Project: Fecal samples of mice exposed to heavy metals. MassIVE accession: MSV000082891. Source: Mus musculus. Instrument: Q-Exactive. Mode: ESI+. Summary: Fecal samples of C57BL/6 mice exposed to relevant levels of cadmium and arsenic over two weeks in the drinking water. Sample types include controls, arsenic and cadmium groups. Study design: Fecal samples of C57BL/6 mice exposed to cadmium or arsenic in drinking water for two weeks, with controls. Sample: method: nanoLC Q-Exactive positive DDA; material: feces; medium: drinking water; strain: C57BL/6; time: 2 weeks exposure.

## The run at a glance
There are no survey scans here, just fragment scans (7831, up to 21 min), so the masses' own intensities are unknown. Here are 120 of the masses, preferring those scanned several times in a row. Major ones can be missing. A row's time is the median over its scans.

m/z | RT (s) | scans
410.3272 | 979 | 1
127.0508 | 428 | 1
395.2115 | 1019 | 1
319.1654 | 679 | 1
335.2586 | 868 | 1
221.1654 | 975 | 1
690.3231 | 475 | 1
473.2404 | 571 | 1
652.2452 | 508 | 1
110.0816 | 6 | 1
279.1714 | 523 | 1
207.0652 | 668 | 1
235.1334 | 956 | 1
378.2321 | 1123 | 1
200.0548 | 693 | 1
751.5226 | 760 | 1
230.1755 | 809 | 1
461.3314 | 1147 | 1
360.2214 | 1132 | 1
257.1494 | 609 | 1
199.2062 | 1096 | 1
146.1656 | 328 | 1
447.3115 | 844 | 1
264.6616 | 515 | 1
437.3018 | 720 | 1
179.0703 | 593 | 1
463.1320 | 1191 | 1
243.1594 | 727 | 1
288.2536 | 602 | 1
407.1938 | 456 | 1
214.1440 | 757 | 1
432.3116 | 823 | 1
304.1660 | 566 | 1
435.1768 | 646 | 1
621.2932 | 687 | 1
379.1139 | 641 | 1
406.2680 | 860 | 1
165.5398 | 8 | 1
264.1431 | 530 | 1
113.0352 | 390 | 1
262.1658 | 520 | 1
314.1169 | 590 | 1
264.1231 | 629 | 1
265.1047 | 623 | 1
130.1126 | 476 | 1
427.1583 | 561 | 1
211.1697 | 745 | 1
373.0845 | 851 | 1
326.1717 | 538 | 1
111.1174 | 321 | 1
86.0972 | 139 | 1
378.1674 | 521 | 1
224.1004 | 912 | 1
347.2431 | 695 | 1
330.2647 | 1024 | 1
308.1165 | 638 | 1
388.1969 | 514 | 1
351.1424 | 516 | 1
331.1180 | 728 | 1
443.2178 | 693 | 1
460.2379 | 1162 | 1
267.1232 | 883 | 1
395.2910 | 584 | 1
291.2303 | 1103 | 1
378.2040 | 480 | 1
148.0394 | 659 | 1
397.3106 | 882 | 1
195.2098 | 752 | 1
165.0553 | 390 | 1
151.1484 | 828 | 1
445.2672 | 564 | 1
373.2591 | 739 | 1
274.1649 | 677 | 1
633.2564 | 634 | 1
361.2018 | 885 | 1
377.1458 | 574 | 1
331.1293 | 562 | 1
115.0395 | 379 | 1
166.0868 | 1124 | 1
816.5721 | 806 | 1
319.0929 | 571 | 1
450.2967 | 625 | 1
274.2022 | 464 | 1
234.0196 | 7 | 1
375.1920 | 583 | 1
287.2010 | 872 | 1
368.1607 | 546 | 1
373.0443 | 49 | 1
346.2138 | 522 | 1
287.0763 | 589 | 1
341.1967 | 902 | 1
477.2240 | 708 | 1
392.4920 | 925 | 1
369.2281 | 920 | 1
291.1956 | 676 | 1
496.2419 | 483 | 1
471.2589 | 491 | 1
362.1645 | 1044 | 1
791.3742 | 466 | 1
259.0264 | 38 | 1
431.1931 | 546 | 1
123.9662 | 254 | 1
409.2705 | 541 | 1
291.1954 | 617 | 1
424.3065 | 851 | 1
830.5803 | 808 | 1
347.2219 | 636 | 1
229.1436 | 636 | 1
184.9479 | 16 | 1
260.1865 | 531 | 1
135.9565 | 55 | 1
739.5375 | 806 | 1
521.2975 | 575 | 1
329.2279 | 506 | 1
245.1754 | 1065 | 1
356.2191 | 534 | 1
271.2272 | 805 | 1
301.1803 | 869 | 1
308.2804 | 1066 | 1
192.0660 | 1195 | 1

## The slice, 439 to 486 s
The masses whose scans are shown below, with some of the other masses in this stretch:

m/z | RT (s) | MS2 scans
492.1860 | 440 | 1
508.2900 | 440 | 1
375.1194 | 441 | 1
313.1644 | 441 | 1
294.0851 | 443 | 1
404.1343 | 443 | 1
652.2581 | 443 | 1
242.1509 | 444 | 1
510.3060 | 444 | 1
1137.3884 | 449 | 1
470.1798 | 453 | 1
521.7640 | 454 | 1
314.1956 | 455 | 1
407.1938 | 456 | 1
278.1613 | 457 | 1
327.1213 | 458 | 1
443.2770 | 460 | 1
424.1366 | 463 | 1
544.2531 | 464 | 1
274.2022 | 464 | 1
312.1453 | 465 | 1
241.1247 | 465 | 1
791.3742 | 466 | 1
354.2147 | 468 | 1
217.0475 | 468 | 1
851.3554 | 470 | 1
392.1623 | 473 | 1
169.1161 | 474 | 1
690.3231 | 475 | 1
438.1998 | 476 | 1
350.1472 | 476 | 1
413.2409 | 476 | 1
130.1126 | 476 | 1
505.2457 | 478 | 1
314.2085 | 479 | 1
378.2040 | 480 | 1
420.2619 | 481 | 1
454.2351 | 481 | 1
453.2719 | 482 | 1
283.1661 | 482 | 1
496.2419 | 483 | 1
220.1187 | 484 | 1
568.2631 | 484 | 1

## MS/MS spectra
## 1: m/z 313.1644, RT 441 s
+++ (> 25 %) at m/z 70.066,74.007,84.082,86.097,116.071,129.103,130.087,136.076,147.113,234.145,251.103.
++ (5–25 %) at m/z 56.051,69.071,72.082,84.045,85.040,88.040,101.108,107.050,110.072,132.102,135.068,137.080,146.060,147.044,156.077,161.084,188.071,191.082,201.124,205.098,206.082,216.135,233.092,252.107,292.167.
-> Fragments with one fitting formula: 156.077 C6H10N3O2+, 147.113 C6H15N2O2+, 116.071 C5H10NO2+, 107.050 C7H7O+, 101.108 C5H13N2+, 88.040 C3H6NO2+, 86.097 C5H12N+, 85.040 C3H5N2O+, 84.082 C5H10N+, 84.045 C4H6NO+, 72.082 C4H10N+, 70.066 C4H8N+, 69.071 C5H9+, 56.051 C3H6N+. Possible markers: 86.097 (leucine or isoleucine immonium), 84.082 (lysine or pipecolate immonium), 70.066 (proline immonium).

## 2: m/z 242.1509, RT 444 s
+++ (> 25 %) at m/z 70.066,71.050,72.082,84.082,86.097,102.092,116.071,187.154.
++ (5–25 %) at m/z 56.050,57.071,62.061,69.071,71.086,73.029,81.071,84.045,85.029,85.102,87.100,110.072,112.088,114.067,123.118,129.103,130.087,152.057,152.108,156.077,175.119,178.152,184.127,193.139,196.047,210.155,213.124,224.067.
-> Fragments with one fitting formula: 156.077 C6H10N3O2+, 152.108 C9H14NO+, 129.103 C6H13N2O+, 123.118 C9H15+, 116.071 C5H10NO2+, 110.072 C5H8N3+, 102.092 C5H12NO+, 86.097 C5H12N+, 85.102 C6H13+, 85.029 C4H5O2+, 84.082 C5H10N+, 84.045 C4H6NO+, 81.071 C6H9+, 73.029 C3H5O2+, 72.082 C4H10N+, 71.086 C5H11+, 71.050 C4H7O+, 70.066 C4H8N+, 69.071 C5H9+, 62.061 C2H8NO+, 57.071 C4H9+, 56.050 C3H6N+. Possible markers: 110.072 (histidine immonium), 86.097 (leucine or isoleucine immonium), 84.082 (lysine or pipecolate immonium). Tentative formulas, best first: C11H20N3O3+ 0.24.

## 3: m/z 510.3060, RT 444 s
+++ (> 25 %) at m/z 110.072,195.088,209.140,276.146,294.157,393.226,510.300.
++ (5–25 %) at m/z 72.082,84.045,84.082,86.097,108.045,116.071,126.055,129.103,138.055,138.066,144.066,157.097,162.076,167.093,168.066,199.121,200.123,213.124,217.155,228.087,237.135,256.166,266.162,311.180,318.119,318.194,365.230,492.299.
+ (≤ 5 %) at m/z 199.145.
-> Fragments with one fitting formula: 144.066 C6H10NO3+, 138.066 C6H8N3O+, 116.071 C5H10NO2+, 110.072 C5H8N3+, 108.045 C6H6NO+, 86.097 C5H12N+, 84.082 C5H10N+, 84.045 C4H6NO+, 72.082 C4H10N+. Possible markers: 110.072 (histidine immonium).

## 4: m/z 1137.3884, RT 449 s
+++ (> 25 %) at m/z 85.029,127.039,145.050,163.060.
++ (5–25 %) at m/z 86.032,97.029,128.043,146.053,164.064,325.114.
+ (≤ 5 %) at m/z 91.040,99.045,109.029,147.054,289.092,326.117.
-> Fragments with one fitting formula: 97.029 C5H5O2+, 85.029 C4H5O2+.

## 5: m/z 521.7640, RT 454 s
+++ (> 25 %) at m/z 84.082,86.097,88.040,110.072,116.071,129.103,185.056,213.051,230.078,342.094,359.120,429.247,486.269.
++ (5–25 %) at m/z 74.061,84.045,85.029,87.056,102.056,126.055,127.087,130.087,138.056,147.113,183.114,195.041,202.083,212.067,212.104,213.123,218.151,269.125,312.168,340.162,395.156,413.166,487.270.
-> Fragments with one fitting formula: 147.113 C6H15N2O2+, 138.056 C7H8NO2+, 127.087 C6H11N2O+, 116.071 C5H10NO2+, 102.056 C4H8NO2+, 88.040 C3H6NO2+, 87.056 C3H7N2O+, 86.097 C5H12N+, 85.029 C4H5O2+, 84.082 C5H10N+, 84.045 C4H6NO+, 74.061 C3H8NO+. Possible markers: 86.097 (leucine or isoleucine immonium), 84.082 (lysine or pipecolate immonium), 84.045 (glutamate or glutamine fragment).

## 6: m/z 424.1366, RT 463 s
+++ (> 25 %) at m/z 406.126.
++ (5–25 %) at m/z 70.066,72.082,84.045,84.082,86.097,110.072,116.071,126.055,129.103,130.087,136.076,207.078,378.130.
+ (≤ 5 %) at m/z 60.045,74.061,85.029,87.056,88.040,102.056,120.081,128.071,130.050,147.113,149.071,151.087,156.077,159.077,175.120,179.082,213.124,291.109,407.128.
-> Mass differences fit H2O to 406.126. Tentative formulas, best first: C18H22N3O9+ 0.81. If right, neutral C18H21N3O9, [M+H]+. If C18H22N3O9+: fragments: 406.126 C18H20N3O8+, 378.130 C17H20N3O7+, 291.109 C12H19O8+, 207.078 C10H11N2O3+, 179.082 C9H11N2O2+, 149.071 C8H9N2O+, 147.113 C6H15N2O2+, 136.076 C8H10NO+, 130.087 C6H12NO2+, 129.103 C6H13N2O+, 126.055 C6H8NO2+, 116.071 C5H10NO2+, 110.072 C5H8N3+, 88.040 C3H6NO2+, 86.097 C5H12N+, 84.082 C5H10N+, 84.045 C4H6NO+, 74.061 C3H8NO+, 72.082 C4H10N+, 70.066 C4H8N+.

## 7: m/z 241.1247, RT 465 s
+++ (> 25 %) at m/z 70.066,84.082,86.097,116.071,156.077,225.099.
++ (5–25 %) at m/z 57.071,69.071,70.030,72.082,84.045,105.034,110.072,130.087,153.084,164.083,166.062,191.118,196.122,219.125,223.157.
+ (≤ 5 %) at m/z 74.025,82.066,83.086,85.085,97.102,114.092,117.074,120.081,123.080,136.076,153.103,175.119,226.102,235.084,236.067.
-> Fragments with one fitting formula: 69.071 C5H9+, 57.071 C4H9+.

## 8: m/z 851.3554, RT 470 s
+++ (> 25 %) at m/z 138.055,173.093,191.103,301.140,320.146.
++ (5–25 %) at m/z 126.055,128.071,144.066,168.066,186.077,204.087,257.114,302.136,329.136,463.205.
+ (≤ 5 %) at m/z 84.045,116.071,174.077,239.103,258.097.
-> C34H55N6O19+; most likely C34H54N6O19 as [M+H]+. No structure assigned. Class: Carboxylic acids and derivatives.
Peak assignments: 302.136: C12H20N3O6+ | 301.140: C13H21N2O6+ | 257.114: C11H17N2O5+ | 204.087: C8H14NO5+ | 191.103: C7H15N2O4+ | 186.077: C8H12NO4+ | 173.093: C7H13N2O3+ | 168.066: C8H10NO3+ | 144.066: C6H10NO3+ | 138.055: C7H8NO2+ | 128.071: C6H10NO2+ | 126.055: C6H8NO2+
Possible structures for C34H54N6O19 [M+H]+ (probability): 6% (NAG)(anNAM)-Aem, CC(=O)NC1C(OC2C3COC(O3)C(NC(C)=O)C2OC(C)C(=O)NC(C)C(=O)NC(CCC(=O)NC(CCCC(N)C(=O)O)C(=O)O)C(=O)O)OC(CO)C(O)C1O | 5% CC(=O)NC1C(OC2C3COC(O3)C(NC(C)=O)C2OC(C)C(=O)NC(C)C(=O)NC(CCC(=O)O)C(=O)NC(CCCC(N)C(=O)O)C(=O)O)OC(CO)C(O)C1O | 89% not listed

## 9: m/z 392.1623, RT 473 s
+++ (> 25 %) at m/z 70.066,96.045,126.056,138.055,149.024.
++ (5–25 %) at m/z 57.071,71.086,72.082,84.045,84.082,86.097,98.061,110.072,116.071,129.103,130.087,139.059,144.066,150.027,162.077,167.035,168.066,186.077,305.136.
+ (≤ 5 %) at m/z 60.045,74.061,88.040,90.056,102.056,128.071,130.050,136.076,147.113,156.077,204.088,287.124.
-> Fragments with one fitting formula: 144.066 C6H10NO3+, 116.071 C5H10NO2+, 98.061 C5H8NO+, 96.045 C5H6NO+, 86.097 C5H12N+, 84.082 C5H10N+, 84.045 C4H6NO+, 72.082 C4H10N+, 71.086 C5H11+, 70.066 C4H8N+, 57.071 C4H9+. Possible markers: 86.097 (leucine or isoleucine immonium), 84.082 (lysine or pipecolate immonium), 84.045 (glutamate or glutamine fragment).

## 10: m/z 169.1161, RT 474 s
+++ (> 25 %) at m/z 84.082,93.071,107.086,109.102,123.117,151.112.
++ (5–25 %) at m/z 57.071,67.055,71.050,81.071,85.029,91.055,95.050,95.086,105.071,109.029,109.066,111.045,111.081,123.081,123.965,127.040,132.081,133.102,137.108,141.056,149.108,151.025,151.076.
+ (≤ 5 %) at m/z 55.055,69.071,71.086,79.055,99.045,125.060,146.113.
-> Fragments with one fitting formula: 149.108 C9H13N2+.

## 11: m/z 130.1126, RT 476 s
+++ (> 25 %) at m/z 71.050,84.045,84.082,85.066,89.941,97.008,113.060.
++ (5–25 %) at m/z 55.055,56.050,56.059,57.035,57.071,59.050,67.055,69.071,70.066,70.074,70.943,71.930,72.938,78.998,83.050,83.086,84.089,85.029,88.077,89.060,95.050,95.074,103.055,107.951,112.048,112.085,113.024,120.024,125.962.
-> Fragments with one fitting formula: 88.077 C4H10NO+, 85.066 C5H9O+, 84.082 C5H10N+, 83.086 C6H11+, 71.050 C4H7O+, 70.066 C4H8N+, 69.071 C5H9+, 59.050 C3H7O+, 57.071 C4H9+, 57.035 C3H5O+, 56.050 C3H6N+, 55.055 C4H7+. Possible markers: 84.082 (lysine or pipecolate immonium).

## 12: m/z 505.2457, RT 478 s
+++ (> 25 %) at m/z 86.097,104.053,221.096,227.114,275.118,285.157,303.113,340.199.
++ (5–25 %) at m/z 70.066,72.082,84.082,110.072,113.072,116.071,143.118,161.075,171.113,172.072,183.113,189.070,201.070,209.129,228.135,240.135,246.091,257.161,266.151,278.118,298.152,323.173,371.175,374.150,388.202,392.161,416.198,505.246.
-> C20H37N6O7S+; most likely C20H36N6O7S as [M+H]+. No structure assigned. Class: Polypeptides.
Peak assignments: 505.246: C20H37N6O7S+ (precursor) | 416.198: C17H30N5O5S+ loss of C3H7NO2 | 392.161: C14H26N5O6S+ loss of C6H11NO | 388.202: C16H30N5O4S+ loss of C4H7NO3 | 374.150: C14H24N5O5S+ loss of C6H13NO2 | 340.199: C15H26N5O4+ loss of C5H11NO3S | 323.173: C15H23N4O4+ loss of C5H14N2O3S | 303.113: C11H19N4O4S+ | 298.152: C12H20N5O4+ | 285.157: C12H21N4O4+ | 266.151: C13H20N3O3+ | 257.161: C11H21N4O3+ | 240.135: C11H18N3O3+ | 228.135: C10H18N3O3+ | 209.129: C11H17N2O2+ | 183.113: C9H15N2O2+ | 172.072: C6H10N3O3+ | 171.113: C8H15N2O2+ | 161.075: C6H13N2OS+ | 143.118: C7H15N2O+ | 116.071: C5H10NO2+ | 113.072: C5H9N2O+ | 110.072: C5H8N3+ | 104.053: C4H10NS+ | 86.097: C5H12N+ | 84.082: C5H10N+ | 72.082: C4H10N+ | 70.066: C4H8N+

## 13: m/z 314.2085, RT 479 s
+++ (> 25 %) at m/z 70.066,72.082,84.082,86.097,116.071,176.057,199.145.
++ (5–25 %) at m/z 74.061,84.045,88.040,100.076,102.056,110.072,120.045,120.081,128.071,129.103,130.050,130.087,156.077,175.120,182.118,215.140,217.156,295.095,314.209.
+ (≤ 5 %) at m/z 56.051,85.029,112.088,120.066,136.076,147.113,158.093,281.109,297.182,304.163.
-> C15H28N3O4+; most likely C15H27N3O4 as [M+H]+. No structure assigned.
Peak assignments: 314.209: C15H28N3O4+ (precursor) | 297.182: C15H25N2O4+ loss of NH3 | 217.156: C10H21N2O3+ loss of C5H7NO | 215.140: C10H19N2O3+ loss of C5H9NO | 199.145: C10H19N2O2+ loss of C5H9NO2 | 182.118: C10H16NO2+ loss of C5H12N2O2 | 156.077: C6H10N3O2+ loss of C9H18O2 | 147.113: C6H15N2O2+ loss of C9H13NO2 | 136.076: C8H10NO+ loss of C7H18N2O3 | 130.087: C6H12NO2+ loss of C9H16N2O2 | 130.050: C5H8NO3+ loss of C10H20N2O | 129.103: C6H13N2O+ loss of C9H15NO3 | 128.071: C6H10NO2+ loss of C9H18N2O2 | 120.081: C8H10N+ loss of C7H18N2O4 | 120.045: C7H6NO+ | 116.071: C5H10NO2+ loss of C10H18N2O2 | 112.088: C5H10N3+ | 110.072: C5H8N3+ | 102.056: C4H8NO2+ | 100.076: C5H10NO+ | 88.040: C3H6NO2+ | 86.097: C5H12N+ | 84.082: C5H10N+ | 84.045: C4H6NO+ | 74.061: C3H8NO+ | 72.082: C4H10N+ | 70.066: C4H8N+ | 56.051: C3H6N+

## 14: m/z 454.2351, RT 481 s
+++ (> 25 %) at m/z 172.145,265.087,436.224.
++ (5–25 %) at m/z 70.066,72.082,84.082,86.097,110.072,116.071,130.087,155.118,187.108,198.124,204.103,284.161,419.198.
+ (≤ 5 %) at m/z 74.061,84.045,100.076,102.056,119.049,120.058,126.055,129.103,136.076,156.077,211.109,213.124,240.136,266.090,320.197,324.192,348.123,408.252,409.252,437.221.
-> Mass differences fit H2O to 436.224. Tentative formulas, best first: C25H32N3O5+ 0.90. If right, neutral C25H31N3O5, [M+H]+. If C25H32N3O5+: fragments: 436.224 C25H30N3O4+, 419.198 C25H27N2O4+, 284.161 C13H22N3O4+, 265.087 C17H13O3+, 204.103 C12H14NO2+, 198.124 C9H16N3O2+, 187.108 C8H15N2O3+, 172.145 C8H18N3O+, 155.118 C8H15N2O+, 136.076 C8H10NO+, 130.087 C6H12NO2+, 129.103 C6H13N2O+, 116.071 C5H10NO2+, 110.072 C5H8N3+, 86.097 C5H12N+, 84.082 C5H10N+, 84.045 C4H6NO+, 72.082 C4H10N+, 70.066 C4H8N+.

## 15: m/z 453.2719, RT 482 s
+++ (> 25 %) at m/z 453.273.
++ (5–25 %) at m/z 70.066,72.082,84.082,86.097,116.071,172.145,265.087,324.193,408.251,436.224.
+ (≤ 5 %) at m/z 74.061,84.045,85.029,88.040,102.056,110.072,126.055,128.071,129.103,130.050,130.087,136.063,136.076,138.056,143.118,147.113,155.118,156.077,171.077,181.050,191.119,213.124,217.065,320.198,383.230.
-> Mass differences fit CH3NO to 408.251. Fragments with one fitting formula: 172.145 C8H18N3O+, 171.077 C7H11N2O3+, 156.077 C6H10N3O2+, 147.113 C6H15N2O2+, 138.056 C7H8NO2+, 130.050 C5H8NO3+, 116.071 C5H10NO2+, 110.072 C5H8N3+, 102.056 C4H8NO2+, 88.040 C3H6NO2+, 86.097 C5H12N+, 85.029 C4H5O2+, 84.082 C5H10N+, 84.045 C4H6NO+, 74.061 C3H8NO+, 72.082 C4H10N+, 70.066 C4H8N+. Possible markers: 110.072 (histidine immonium), 86.097 (leucine or isoleucine immonium), 84.082 (lysine or pipecolate immonium). Tentative formulas, best first: C22H37N4O6+ 0.12.

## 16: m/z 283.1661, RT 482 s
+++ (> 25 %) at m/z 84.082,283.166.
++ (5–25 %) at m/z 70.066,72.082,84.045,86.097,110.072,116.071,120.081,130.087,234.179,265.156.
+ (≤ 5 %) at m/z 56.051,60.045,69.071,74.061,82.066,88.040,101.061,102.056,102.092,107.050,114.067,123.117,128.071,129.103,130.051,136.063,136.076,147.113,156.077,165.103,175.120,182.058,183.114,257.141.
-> Best ion formula, uncertain: C14H23N2O4+. This ion alone may not settle the call.
Peak assignments: 283.166: C14H23N2O4+ (precursor) | 265.156: C14H21N2O3+ loss of H2O | 183.114: C9H15N2O2+ loss of C5H8O2 | 165.103: C9H13N2O+ loss of C5H10O3 | 147.113: C6H15N2O2+ loss of C8H8O2 | 136.076: C8H10NO+ loss of C6H13NO3 | 130.087: C6H12NO2+ loss of C8H11NO2 | 130.051: C5H8NO3+ loss of C9H15NO | 129.103: C6H13N2O+ loss of C8H10O3 | 128.071: C6H10NO2+ loss of C8H13NO2 | 123.117: C9H15+ loss of C5H8N2O4 | 120.081: C8H10N+ loss of C6H13NO4 | 116.071: C5H10NO2+ loss of C9H13NO2 | 107.050: C7H7O+ loss of C7H16N2O3 | 102.092: C5H12NO+ loss of C9H11NO3 | 102.056: C4H8NO2+ loss of C10H15NO2 | 101.061: C5H9O2+ loss of C9H14N2O2 | 88.040: C3H6NO2+ loss of C11H17NO2 | 86.097: C5H12N+ loss of C9H11NO4 | 84.082: C5H10N+ loss of C9H13NO4 | 84.045: C4H6NO+ loss of C10H17NO3 | 82.066: C5H8N+ | 74.061: C3H8NO+ | 72.082: C4H10N+ | 70.066: C4H8N+ | 69.071: C5H9+ | 60.045: C2H6NO+ | 56.051: C3H6N+

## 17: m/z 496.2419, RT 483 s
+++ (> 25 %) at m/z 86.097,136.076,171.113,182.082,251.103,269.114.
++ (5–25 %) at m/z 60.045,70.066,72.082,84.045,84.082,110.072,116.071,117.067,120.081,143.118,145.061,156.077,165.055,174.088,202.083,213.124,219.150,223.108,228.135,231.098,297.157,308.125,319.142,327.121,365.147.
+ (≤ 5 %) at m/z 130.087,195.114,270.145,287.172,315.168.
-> C22H34N5O8+; most likely C22H33N5O8 as [M+H]+. No structure assigned.
Peak assignments: 365.147: C16H21N4O6+ loss of C6H13NO2 | 327.121: C14H19N2O7+ loss of C8H15N3O | 315.168: C13H23N4O5+ loss of C9H11NO3 | 308.125: C14H18N3O5+ loss of C8H16N2O3 | 287.172: C12H23N4O4+ | 270.145: C12H20N3O4+ | 269.114: C12H17N2O5+ | 251.103: C12H15N2O4+ | 231.098: C9H15N2O5+ | 228.135: C10H18N3O3+ | 223.108: C11H15N2O3+ | 219.150: C13H19N2O+ | 213.124: C10H17N2O3+ | 202.083: C7H12N3O4+ | 195.114: C10H15N2O2+ | 182.082: C9H12NO3+ | 174.088: C6H12N3O3+ | 171.113: C8H15N2O2+ | 165.055: C9H9O3+ | 156.077: C6H10N3O2+ | 145.061: C5H9N2O3+ | 143.118: C7H15N2O+ | 136.076: C8H10NO+ | 130.087: C6H12NO2+ | 120.081: C8H10N+ | 117.067: C4H9N2O2+ | 116.071: C5H10NO2+ | 110.072: C5H8N3+ | 86.097: C5H12N+ | 84.082: C5H10N+ | 84.045: C4H6NO+ | 72.082: C4H10N+ | 70.066: C4H8N+ | 60.045: C2H6NO+
Possible structures for C22H33N5O8 [M+H]+ (probability): 11% CCC(C)C(N)C(=O)NCC(=O)NCC(=O)NC(CO)C(=O)NC(Cc1ccc(O)cc1)C(=O)O (in silico) | 89% not listed

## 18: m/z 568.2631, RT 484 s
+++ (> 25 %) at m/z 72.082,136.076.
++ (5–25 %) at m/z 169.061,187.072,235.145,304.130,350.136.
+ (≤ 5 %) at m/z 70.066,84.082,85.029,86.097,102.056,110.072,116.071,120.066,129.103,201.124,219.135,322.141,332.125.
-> C25H38N5O10+; most likely C25H37N5O10 as [M+H]+. No structure assigned.
Peak assignments: 350.136: C16H20N3O6+ | 332.125: C16H18N3O5+ | 304.130: C15H18N3O4+ | 235.145: C13H19N2O2+ | 187.072: C7H11N2O4+ | 169.061: C7H9N2O3+ | 136.076: C8H10NO+ | 72.082: C4H10N+ | 70.066: C4H8N+
Possible structures for C25H37N5O10 [M+H]+ (probability): 13% CC(C)C(NC(=O)C(Cc1ccc(O)cc1)NC(=O)CNC(=O)C(N)CCC(=O)O)C(=O)NC(C(=O)O)C(C)O (in silico) | 87% not listed

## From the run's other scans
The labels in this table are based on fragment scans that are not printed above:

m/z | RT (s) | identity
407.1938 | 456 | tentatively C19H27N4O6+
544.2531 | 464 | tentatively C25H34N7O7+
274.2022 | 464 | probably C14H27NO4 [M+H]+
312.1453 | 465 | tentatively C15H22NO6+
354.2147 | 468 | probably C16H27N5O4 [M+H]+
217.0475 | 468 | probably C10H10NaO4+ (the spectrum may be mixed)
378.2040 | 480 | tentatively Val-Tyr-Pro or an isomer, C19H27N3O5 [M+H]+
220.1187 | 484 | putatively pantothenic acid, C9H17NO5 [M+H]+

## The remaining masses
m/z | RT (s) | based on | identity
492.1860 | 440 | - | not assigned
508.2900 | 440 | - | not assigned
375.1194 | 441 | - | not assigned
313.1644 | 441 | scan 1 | not assigned
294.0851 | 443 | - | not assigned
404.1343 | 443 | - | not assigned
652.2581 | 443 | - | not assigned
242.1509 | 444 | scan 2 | not assigned
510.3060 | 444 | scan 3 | not assigned
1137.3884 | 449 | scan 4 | not assigned
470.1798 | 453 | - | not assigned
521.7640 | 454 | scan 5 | not assigned
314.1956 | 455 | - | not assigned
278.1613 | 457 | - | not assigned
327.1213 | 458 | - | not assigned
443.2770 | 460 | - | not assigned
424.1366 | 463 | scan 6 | not assigned
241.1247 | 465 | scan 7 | not assigned
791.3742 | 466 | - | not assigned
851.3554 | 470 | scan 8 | probably C34H54N6O19 [M+H]+
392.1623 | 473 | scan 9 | not assigned
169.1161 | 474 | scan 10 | not assigned
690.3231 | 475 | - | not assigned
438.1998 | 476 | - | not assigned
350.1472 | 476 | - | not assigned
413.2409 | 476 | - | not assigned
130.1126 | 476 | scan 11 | not assigned
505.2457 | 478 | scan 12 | probably C20H36N6O7S [M+H]+
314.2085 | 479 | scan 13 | probably C15H27N3O4 [M+H]+
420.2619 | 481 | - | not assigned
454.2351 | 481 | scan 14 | not assigned
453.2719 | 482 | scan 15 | not assigned
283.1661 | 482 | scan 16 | tentatively C14H23N2O4+
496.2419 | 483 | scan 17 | probably C22H33N5O8 [M+H]+
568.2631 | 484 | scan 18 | probably C25H37N5O10 [M+H]+